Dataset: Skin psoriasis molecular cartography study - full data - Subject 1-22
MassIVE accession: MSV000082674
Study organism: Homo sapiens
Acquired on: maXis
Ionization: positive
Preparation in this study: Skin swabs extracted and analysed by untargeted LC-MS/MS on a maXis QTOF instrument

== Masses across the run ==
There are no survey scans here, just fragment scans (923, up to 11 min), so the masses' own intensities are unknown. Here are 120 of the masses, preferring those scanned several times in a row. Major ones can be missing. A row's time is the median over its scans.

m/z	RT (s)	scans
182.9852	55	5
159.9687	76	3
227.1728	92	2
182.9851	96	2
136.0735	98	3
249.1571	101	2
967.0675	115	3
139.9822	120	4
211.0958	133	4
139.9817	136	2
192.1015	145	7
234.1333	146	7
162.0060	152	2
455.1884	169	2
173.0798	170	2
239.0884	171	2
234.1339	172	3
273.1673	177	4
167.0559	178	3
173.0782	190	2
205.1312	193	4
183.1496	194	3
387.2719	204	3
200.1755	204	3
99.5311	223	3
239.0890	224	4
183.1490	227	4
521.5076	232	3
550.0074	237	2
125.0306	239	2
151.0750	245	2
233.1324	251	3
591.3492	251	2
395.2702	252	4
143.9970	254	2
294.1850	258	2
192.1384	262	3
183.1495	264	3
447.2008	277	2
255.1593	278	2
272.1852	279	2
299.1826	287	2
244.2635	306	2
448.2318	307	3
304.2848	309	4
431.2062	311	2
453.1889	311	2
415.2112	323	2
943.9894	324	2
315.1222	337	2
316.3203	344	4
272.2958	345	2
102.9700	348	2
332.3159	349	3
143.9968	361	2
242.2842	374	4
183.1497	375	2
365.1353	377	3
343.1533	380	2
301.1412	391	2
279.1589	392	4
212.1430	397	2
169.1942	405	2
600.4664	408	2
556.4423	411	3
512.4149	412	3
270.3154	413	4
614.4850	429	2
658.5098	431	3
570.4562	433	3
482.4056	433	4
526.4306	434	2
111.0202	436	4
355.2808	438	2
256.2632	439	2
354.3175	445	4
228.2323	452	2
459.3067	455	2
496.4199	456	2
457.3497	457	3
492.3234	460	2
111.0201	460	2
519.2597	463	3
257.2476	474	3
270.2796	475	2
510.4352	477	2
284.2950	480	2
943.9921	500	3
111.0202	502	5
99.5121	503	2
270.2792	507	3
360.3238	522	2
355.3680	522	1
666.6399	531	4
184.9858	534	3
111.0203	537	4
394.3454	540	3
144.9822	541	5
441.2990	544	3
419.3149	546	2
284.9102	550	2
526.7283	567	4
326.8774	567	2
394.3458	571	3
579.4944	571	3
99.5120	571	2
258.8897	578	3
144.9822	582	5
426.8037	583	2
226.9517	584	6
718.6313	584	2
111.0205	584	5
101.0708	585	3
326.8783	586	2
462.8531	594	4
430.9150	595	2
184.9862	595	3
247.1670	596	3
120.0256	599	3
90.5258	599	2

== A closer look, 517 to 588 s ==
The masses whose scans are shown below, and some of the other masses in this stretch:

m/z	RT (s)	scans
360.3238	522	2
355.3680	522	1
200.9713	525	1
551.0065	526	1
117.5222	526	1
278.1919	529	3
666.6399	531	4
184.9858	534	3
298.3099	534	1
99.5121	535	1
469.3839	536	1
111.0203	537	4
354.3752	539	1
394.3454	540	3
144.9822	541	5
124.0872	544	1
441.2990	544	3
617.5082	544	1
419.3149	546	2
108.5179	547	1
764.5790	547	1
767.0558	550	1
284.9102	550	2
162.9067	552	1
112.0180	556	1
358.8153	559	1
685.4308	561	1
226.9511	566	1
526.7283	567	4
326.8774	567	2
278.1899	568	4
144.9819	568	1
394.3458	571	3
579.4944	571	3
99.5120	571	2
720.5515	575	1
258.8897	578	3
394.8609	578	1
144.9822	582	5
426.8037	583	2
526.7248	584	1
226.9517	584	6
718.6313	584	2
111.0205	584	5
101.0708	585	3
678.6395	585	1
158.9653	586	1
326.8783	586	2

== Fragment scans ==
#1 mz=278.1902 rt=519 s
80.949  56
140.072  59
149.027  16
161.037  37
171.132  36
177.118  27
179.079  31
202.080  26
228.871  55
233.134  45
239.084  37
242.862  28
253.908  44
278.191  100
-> Ion formula probably C20H24N+. This scan alone may not settle the call. Some main peaks are unassigned, so the spectrum may be mixed.

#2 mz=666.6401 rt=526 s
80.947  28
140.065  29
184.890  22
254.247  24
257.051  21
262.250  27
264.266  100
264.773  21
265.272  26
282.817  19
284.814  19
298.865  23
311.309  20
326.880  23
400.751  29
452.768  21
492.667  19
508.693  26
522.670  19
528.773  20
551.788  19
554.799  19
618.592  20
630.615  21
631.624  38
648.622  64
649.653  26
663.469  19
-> The ion is C42H84NO4+. Some main peaks are unassigned, so the spectrum may be mixed.

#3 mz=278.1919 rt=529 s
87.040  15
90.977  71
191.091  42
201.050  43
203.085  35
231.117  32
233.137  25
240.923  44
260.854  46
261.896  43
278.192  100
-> Ion formula probably C20H24N+. This scan alone may not settle the call. Some main peaks are unassigned, so the spectrum may be mixed.

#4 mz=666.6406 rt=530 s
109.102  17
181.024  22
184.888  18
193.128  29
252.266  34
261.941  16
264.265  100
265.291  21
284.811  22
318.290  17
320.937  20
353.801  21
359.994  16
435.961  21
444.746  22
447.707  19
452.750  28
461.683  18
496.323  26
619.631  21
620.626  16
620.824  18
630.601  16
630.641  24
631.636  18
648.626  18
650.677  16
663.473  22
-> Ion formula probably C42H84NO4+. Some main peaks are unassigned, so the spectrum may be mixed.

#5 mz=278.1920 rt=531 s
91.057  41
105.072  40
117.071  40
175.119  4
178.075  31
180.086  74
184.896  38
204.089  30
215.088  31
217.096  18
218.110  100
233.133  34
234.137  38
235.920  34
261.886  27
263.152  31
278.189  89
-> Ion formula probably C20H24N+. This scan alone may not settle the call. Some main peaks are unassigned, so the spectrum may be mixed.

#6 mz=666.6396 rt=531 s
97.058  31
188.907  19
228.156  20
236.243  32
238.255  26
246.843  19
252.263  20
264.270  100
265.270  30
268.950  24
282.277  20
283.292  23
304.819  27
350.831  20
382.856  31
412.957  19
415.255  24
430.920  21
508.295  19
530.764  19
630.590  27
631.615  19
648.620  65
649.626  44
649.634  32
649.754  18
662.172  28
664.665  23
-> Tentatively the lipid Cer 42:1;O3 (C42H83NO4, [M+H]+). Some main peaks are unassigned, so the spectrum may be mixed.

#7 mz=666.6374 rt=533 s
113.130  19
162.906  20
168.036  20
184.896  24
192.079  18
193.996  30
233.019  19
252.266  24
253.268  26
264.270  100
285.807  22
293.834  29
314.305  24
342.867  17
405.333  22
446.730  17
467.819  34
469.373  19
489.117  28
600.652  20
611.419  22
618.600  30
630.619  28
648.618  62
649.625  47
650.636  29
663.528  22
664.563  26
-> Tentatively the lipid Cer 42:1;O3 (C42H83NO4, [M+H]+). Some main peaks are unassigned, so the spectrum may be mixed.

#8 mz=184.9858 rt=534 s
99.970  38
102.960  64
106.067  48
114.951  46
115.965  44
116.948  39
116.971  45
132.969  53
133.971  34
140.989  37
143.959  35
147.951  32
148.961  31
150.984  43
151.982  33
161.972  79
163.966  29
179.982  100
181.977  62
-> Likely inorganic or metal-containing ion. This scan alone may not settle the call. Confidence 0.77.

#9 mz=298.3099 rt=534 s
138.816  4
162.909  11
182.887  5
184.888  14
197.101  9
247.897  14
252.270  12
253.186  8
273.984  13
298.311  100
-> The ion is C19H40NO+.

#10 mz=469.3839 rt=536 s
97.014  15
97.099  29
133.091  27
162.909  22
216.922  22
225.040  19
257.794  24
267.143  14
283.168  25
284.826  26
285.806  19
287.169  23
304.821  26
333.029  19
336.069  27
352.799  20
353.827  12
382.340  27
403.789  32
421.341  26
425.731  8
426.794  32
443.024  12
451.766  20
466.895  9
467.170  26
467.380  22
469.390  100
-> Ion formula probably C26H54NaO5+. This ion alone may not settle the call. Some main peaks are unassigned, so the spectrum may be mixed.

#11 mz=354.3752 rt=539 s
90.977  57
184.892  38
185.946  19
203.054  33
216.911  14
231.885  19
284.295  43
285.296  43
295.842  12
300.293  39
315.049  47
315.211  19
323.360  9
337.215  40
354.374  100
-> Ion formula probably C23H48NO+. This scan alone may not settle the call. Some main peaks are unassigned, so the spectrum may be mixed.

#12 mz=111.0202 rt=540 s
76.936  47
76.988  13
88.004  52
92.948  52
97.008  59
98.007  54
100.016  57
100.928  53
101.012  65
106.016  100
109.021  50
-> Ion formula probably C2H8O3P+. Some main peaks are unassigned, so the spectrum may be mixed.

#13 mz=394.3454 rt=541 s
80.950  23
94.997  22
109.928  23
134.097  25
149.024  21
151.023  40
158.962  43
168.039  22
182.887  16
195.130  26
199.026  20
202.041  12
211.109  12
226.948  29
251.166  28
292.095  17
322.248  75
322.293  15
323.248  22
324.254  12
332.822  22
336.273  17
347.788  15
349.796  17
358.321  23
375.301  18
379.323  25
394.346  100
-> Ion formula probably C28H44N+. This scan alone may not settle the call. Some main peaks are unassigned, so the spectrum may be mixed.

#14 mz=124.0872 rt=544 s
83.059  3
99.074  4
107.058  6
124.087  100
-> Ion formula probably C6H10N3+.

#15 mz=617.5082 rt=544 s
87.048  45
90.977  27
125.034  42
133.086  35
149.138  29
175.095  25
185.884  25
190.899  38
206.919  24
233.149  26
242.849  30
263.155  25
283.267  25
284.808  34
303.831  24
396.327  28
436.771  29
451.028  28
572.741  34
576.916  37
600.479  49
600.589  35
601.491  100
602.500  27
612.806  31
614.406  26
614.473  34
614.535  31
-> Neutral losses: NH3 to 600.479.

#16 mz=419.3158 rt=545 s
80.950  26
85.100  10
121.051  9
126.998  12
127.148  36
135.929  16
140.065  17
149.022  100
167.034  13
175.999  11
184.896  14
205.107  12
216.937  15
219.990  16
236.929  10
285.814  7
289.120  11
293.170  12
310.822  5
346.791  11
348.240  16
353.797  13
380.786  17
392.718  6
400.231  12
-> The ion is C26H43O4+. Some main peaks are unassigned, so the spectrum may be mixed.

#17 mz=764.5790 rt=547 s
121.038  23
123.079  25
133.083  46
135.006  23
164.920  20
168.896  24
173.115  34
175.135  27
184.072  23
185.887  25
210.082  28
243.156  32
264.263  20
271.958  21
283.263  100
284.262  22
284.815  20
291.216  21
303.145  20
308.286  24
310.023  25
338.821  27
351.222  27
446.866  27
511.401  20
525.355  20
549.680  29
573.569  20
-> Tentatively the lipid PS O-35:0 (C41H82NO9P, [M+H]+).

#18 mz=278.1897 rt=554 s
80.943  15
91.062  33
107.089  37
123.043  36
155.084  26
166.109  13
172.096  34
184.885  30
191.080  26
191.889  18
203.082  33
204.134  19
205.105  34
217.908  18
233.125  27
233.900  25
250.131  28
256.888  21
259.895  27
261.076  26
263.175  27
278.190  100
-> The ion is C20H24N+. This scan alone may not settle the call. Some main peaks are unassigned, so the spectrum may be mixed.

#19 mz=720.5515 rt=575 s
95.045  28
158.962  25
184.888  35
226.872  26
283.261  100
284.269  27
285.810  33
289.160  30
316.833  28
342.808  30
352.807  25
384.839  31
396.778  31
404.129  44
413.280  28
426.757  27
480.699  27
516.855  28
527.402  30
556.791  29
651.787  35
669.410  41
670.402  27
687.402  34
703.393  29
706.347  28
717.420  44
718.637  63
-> Ion formula probably C39H79NO8P+. Some main peaks are unassigned, so the spectrum may be mixed.

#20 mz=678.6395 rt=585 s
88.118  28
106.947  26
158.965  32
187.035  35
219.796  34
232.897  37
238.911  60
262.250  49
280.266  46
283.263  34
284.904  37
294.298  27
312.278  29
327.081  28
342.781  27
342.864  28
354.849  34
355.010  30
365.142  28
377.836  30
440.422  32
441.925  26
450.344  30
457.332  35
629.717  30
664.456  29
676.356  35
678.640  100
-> Ion formula probably C43H84NO4+. Some main peaks are unassigned, so the spectrum may be mixed.

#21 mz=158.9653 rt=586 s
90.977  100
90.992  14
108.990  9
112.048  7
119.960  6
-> Likely salt cluster ion. This scan alone may not settle the call. Confidence 0.69.

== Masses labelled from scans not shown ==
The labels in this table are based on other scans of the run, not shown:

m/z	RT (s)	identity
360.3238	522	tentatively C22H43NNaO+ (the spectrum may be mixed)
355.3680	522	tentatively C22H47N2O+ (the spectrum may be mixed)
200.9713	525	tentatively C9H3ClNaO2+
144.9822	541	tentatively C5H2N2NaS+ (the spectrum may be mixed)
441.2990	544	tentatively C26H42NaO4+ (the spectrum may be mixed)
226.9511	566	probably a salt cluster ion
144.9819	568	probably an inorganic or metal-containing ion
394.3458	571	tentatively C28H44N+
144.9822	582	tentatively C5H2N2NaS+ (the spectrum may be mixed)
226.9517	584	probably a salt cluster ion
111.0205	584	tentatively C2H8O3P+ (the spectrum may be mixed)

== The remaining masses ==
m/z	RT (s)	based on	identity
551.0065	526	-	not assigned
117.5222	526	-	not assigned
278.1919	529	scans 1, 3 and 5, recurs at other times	tentatively C20H24N+ (the spectrum may be mixed) (perhaps background, or a peak's tail)
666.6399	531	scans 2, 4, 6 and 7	tentatively Cer 42:1;O3, C42H83NO4 [M+H]+ (the spectrum may be mixed)
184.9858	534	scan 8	probably an inorganic or metal-containing ion
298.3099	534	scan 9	probably C19H40NO+
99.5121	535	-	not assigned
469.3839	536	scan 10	tentatively C26H54NaO5+ (the spectrum may be mixed)
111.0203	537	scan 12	tentatively C2H8O3P+ (the spectrum may be mixed)
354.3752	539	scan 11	tentatively C23H48NO+ (the spectrum may be mixed)
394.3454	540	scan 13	tentatively C28H44N+ (the spectrum may be mixed)
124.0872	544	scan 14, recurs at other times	tentatively C6H10N3+ (perhaps background, or a peak's tail)
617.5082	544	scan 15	not assigned
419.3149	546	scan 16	probably C26H43O4+ (the spectrum may be mixed)
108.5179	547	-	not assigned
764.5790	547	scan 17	tentatively PS O-35:0, C41H82NO9P [M+H]+
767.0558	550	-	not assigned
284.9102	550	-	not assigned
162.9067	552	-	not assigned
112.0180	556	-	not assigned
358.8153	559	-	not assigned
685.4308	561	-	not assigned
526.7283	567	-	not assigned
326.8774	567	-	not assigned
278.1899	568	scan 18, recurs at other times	probably C20H24N+ (the spectrum may be mixed) (perhaps background, or a peak's tail)
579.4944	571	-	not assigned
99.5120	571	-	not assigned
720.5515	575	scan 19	tentatively C39H79NO8P+ (the spectrum may be mixed)
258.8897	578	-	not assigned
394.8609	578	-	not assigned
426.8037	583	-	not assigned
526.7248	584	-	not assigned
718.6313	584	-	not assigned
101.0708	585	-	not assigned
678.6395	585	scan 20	tentatively C43H84NO4+ (the spectrum may be mixed)
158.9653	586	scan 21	probably a salt cluster ion
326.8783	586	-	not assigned